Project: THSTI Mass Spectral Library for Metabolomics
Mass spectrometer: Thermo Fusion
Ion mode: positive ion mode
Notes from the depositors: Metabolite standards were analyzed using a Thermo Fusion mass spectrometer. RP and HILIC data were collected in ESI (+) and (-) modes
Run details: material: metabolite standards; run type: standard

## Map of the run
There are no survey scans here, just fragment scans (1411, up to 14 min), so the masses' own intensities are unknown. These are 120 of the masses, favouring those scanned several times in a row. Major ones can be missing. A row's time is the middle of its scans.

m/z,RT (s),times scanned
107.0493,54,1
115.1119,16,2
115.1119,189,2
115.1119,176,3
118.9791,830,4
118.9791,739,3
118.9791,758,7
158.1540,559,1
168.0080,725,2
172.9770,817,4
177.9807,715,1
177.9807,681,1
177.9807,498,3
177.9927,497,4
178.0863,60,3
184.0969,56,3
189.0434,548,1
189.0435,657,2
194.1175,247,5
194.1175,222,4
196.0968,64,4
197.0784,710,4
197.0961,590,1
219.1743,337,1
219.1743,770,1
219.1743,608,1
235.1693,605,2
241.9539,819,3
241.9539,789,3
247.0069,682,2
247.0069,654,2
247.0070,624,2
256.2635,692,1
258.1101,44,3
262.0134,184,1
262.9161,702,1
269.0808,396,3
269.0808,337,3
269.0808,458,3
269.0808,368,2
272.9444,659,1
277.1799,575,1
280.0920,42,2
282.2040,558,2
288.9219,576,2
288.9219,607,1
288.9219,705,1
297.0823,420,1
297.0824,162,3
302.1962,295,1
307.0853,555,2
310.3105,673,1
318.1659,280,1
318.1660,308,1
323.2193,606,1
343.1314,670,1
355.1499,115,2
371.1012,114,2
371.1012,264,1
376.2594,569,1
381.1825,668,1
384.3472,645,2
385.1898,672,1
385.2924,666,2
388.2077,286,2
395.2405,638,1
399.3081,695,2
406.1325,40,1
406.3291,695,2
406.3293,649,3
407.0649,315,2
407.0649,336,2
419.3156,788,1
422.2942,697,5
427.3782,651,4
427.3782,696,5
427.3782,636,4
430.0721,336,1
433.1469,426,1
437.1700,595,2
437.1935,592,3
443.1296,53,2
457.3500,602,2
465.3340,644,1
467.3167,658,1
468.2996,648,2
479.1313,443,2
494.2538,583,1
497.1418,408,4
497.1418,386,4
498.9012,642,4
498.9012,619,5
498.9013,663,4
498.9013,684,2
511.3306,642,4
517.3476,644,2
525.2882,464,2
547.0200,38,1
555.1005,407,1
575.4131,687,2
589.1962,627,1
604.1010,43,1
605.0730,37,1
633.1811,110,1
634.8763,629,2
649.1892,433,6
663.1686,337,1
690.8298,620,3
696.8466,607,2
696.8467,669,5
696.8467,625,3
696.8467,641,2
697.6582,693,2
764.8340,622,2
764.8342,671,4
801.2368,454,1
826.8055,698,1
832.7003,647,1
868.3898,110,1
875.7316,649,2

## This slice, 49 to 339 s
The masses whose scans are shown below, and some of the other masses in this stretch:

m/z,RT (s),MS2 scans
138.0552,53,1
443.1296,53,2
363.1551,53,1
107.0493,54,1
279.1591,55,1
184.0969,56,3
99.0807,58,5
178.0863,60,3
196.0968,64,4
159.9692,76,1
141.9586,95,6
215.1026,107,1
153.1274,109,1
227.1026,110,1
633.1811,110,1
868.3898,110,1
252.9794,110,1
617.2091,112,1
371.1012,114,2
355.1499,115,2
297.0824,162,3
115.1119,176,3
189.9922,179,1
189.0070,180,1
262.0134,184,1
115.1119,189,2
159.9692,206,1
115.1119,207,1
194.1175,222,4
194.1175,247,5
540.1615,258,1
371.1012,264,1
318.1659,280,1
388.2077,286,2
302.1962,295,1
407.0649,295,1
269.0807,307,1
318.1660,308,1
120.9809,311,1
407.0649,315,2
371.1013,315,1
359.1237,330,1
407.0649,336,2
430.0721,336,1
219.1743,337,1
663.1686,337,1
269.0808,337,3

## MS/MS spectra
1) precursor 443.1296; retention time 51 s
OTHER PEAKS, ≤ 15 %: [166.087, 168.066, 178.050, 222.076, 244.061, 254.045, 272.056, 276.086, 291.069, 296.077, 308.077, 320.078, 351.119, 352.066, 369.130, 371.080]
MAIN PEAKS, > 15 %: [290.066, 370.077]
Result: Small ions: 168.066 C8H10NO3+, 166.087 C9H12NO2+.

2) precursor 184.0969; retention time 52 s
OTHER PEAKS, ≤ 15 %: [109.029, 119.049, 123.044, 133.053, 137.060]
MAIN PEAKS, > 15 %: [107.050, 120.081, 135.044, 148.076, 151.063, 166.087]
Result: Ion C9H14NO3+, likely [M+H]+ of C9H13NO3; structure open. Class: Phenols.
Peak formulas, by exact mass: 107.050: C7H7O+; 109.029: C6H5O2+; 119.049: C8H7O+; 120.081: C8H10N+; 123.044: C7H7O2+; 133.053: C8H7NO+•; 135.044: C8H7O2+; 137.060: C8H9O2+; 148.076: C9H10NO+; 151.063: C8H9NO2+•; 166.087: C9H12NO2+
Possible structures for C9H13NO3 [M+H]+ (probability): Epinephrine, CNCC(O)c1ccc(O)c(O)c1 (0.29); other (0.71)

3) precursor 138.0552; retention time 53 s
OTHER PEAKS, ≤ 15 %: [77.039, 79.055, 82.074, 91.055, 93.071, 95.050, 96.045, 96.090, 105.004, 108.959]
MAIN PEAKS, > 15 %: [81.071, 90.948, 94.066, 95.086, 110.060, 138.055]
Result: Ion formula C7H8NO2+; adduct and structure open.

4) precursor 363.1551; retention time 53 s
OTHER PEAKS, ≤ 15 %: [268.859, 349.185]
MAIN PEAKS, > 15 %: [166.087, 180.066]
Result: Best ion formula, uncertain: C18H23N2O6+.
Peak formulas, by exact mass: 166.087: C9H12NO2+; 180.066: C9H10NO3+

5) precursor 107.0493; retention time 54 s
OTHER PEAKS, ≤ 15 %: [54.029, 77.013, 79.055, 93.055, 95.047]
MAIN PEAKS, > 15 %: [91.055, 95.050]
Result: Ion formula C7H7O+; adduct and structure open.

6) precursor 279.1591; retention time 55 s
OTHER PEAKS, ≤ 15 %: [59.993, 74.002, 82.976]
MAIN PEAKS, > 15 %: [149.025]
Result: Ion C16H23O4+, likely [M+H]+ of C16H22O4; structure open. Some main peaks are unassigned, so the spectrum may be mixed.

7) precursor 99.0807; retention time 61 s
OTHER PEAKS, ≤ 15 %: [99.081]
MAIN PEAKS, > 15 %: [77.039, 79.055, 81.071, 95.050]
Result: Ion C6H11O+, likely [M+H]+ of C6H10O; structure open.

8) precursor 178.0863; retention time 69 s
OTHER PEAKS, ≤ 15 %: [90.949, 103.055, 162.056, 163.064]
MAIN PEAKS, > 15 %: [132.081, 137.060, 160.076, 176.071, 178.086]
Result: Ion formula C10H12NO2+; adduct and structure open.

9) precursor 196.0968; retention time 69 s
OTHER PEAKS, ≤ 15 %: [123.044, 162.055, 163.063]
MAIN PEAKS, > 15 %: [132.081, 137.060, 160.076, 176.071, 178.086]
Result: Ion C10H14NO3+, likely [M+H]+ of C10H13NO3; structure open.
Peak formulas, by exact mass: 132.081: C9H10N+; 137.060: C8H9O2+; 160.076: C10H10NO+; 178.086: C10H12NO2+
Possible structures for C10H13NO3 [M+H]+ (probability): N-methyl-4,6,7-trihydroxy-1,2,3,4-tetrahydroisoquinoline, CN1Cc2cc(O)c(O)cc2C(O)C1 (0.06); 1-(3,4-dihydroxyphenyl)-2-(methylamino)propan-1-one, CNC(C)C(=O)c1ccc(O)c(O)c1 (0.06); other (0.88)

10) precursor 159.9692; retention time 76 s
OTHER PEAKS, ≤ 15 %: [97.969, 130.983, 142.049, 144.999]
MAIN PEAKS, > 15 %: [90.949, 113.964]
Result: Likely inorganic or metal-containing ion.

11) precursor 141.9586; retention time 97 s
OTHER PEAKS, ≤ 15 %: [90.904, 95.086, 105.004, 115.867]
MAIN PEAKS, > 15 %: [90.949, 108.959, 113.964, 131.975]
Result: Likely inorganic or metal-containing ion.

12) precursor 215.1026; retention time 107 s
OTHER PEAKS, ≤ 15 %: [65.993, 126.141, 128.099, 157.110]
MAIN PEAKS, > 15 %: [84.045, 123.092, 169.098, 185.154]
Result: Ion formula C9H15N2O4+; adduct and structure open.
Peak formulas, by exact mass: 84.045: C4H6NO+; 123.092: C7H11N2+; 169.098: C8H13N2O2+

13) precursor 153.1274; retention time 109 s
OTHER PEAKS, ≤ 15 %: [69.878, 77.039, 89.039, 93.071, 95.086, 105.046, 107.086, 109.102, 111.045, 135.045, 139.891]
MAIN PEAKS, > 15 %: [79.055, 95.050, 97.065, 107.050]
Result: Ion C10H17O+, likely [M+H]+ of C10H16O; structure open.
Peak formulas, by exact mass: 77.039: C6H5+; 79.055: C6H7+; 93.071: C7H9+; 95.050: C6H7O+; 95.086: C7H11+; 97.065: C6H9O+; 107.086: C8H11+; 109.102: C8H13+

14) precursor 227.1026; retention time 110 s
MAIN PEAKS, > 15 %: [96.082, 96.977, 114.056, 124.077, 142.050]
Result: Ion C10H15N2O4+, likely [M+H]+ of C10H14N2O4; structure open. Class: Carboxylic acids and derivatives.
Peak formulas, by exact mass: 96.082: C6H10N+; 114.056: C5H8NO2+; 124.077: C7H10NO+; 142.050: C6H8NO3+
Possible structures for C10H14N2O4 [M+H]+ (probability): C=CC1CCC(=O)N1CC(=O)NCC(=O)O (in silico) (0.10); other (0.90)

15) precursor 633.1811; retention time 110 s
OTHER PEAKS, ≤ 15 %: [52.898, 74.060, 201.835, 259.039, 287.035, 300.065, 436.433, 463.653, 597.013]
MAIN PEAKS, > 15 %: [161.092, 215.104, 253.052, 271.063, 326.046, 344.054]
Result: Small ions: 161.092 C6H13N2O3+, 74.060 C3H8NO+.

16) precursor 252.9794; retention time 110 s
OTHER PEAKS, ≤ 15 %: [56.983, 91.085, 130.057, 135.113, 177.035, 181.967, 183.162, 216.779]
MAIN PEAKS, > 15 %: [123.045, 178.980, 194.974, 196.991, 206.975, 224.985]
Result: Mass differences fit CO to 224.985, CH2O2 to 206.975.

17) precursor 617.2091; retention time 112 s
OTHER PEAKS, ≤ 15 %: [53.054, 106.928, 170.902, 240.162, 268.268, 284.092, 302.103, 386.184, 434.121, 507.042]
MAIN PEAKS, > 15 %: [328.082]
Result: Tentative formulas, best first: C28H33N4O12+, score 0.08.

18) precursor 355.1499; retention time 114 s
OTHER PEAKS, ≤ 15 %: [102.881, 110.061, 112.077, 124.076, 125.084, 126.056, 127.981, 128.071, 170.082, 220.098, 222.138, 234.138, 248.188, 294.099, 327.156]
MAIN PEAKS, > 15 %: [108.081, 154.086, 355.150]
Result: Small ions: 154.086 C8H12NO2+, 108.081 C7H10N+.

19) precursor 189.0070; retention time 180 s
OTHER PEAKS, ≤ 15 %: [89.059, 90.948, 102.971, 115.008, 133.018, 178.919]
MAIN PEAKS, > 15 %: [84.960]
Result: Likely inorganic or metal-containing ion.

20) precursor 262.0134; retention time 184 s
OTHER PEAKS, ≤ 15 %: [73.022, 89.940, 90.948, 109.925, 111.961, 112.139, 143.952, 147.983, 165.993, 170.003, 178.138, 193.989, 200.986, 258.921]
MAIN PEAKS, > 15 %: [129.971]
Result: Likely inorganic or metal-containing ion.

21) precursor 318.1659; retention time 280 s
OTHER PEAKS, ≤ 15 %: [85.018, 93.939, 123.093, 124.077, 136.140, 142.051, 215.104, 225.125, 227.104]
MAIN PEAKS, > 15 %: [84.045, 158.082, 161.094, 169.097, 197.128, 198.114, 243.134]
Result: Ion C13H24N3O6+, likely [M+H]+ of C13H23N3O6; structure open.
Peak formulas, by exact mass: 84.045: C4H6NO+; 123.093: C7H11N2+; 124.077: C7H10NO+; 169.097: C8H13N2O2+; 197.128: C10H17N2O2+; 243.134: C11H19N2O4+
Possible structures for C13H23N3O6 [M+H]+ (probability): gamma-Glu-Leu-Gly, CC(C)CC(NC(=O)CCC(N)C(=O)O)C(=O)NCC(=O)O (0.16); Glu-Ile-Gly, CCC(C)C(NC(=O)C(N)CCC(=O)O)C(=O)NCC(=O)O (0.04); other (0.80)

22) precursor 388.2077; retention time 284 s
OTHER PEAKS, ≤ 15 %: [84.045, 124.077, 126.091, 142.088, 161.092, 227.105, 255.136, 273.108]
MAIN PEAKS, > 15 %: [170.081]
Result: Tentative formulas, best first: C17H30N3O7+, score 0.54. If right, neutral C17H29N3O7, [M+H]+. If C17H30N3O7+: peaks explained: 273.108 C11H17N2O6+, 170.081 C8H12NO3+, 161.092 C6H13N2O3+, 126.091 C7H12NO+, 84.045 C4H6NO+.

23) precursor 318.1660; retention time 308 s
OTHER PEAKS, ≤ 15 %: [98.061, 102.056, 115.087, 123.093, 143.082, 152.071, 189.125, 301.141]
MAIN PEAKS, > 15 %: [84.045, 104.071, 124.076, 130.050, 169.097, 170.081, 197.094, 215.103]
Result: Ion C13H24N3O6+, likely [M+H]+ of C13H23N3O6; structure open. Class: Carboxylic acids and derivatives.
Peak formulas, by exact mass: 84.045: C4H6NO+; 102.056: C4H8NO2+; 104.071: C4H10NO2+; 115.087: C5H11N2O+; 124.076: C7H10NO+; 130.050: C5H8NO3+; 143.082: C6H11N2O2+; 152.071: C8H10NO2+; 169.097: C8H13N2O2+; 170.081: C8H12NO3+; 189.125: C11H15N3+•; 215.103: C9H15N2O4+

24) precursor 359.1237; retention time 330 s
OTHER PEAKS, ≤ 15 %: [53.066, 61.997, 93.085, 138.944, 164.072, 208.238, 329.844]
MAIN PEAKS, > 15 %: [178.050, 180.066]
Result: Best ion formula, uncertain: C18H19N2O6+.
Peak formulas, by exact mass: 164.072: C9H10NO2+; 178.050: C9H8NO3+; 180.066: C9H10NO3+

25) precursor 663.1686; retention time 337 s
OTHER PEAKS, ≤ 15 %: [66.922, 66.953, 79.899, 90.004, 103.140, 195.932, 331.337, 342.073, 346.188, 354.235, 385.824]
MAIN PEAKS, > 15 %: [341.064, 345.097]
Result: Ion formula C32H32NaO14+; adduct and structure open.
Peak formulas, by exact mass: 341.064: C16H14NaO7+; 342.073: C18H14O7+•; 345.097: C18H17O7+

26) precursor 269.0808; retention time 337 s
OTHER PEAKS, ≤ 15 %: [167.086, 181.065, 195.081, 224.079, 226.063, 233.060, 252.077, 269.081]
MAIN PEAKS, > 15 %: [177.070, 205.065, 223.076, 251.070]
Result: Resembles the [M+H]+ spectrum of Hydrangenol (O=C1OC(c2ccc(O)cc2)Cc2cccc(O)c21, m/z 257.0808); the precursor differs by +C. (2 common, 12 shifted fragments) Likely C16H12O4, observed as [M+H]+. The scaffold is a hypothesis.
Peak formulas, by exact mass: 167.086: C13H11+; 177.070: C14H9+; 181.065: C13H9O+; 195.081: C14H11O+; 205.065: C15H9O+; 223.076: C15H11O2+; 233.060: C16H9O2+; 251.070: C16H11O3+; 269.081: C16H13O4+ (precursor)

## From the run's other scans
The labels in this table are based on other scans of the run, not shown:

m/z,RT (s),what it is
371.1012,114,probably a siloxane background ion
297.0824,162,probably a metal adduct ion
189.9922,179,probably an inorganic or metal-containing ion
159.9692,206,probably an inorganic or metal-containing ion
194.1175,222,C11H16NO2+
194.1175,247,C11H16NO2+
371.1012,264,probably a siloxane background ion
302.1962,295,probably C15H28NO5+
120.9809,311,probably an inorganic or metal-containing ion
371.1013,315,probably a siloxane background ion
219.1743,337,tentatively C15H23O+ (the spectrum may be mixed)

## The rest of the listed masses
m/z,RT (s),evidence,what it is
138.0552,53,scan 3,probably C7H8NO2+
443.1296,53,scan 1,unassigned
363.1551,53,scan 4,tentatively C18H23N2O6+
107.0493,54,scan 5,probably C7H7O+
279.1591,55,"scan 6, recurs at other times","probably C16H22O4 [M+H]+ (the spectrum may be mixed) (perhaps background, or a peak's tail)"
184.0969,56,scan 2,probably C9H13NO3 [M+H]+
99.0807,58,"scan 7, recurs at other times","probably C6H10O [M+H]+ (perhaps background, or a peak's tail)"
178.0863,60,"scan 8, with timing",probably [M+H-H2O]+ of the molecule that gives 196.0968 (C10H13NO3)
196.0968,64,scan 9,probably C10H13NO3 [M+H]+
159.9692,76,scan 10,probably an inorganic or metal-containing ion
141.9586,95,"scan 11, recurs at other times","probably an inorganic or metal-containing ion (perhaps background, or a peak's tail)"
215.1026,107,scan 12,C9H15N2O4+
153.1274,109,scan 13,probably C10H16O [M+H]+
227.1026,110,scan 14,probably C10H14N2O4 [M+H]+
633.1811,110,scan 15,unassigned
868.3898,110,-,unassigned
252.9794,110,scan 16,unassigned
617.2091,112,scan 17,unassigned
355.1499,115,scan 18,unassigned
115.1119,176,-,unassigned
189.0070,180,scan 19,probably an inorganic or metal-containing ion
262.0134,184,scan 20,probably an inorganic or metal-containing ion
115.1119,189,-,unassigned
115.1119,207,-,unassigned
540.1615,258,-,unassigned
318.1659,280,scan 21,probably C13H23N3O6 [M+H]+
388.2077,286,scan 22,unassigned
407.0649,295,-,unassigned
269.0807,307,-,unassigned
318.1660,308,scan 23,probably C13H23N3O6 [M+H]+
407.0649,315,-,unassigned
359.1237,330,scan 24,tentatively C18H19N2O6+
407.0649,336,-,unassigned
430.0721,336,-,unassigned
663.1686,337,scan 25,C32H32NaO14+
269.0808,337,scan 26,probably C16H12O4 [M+H]+

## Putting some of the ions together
- At 64 s, 2 masses probably come from one molecule, C10H13NO3: 196.0968 [M+H]+ and 178.0863 [M+H-H2O]+.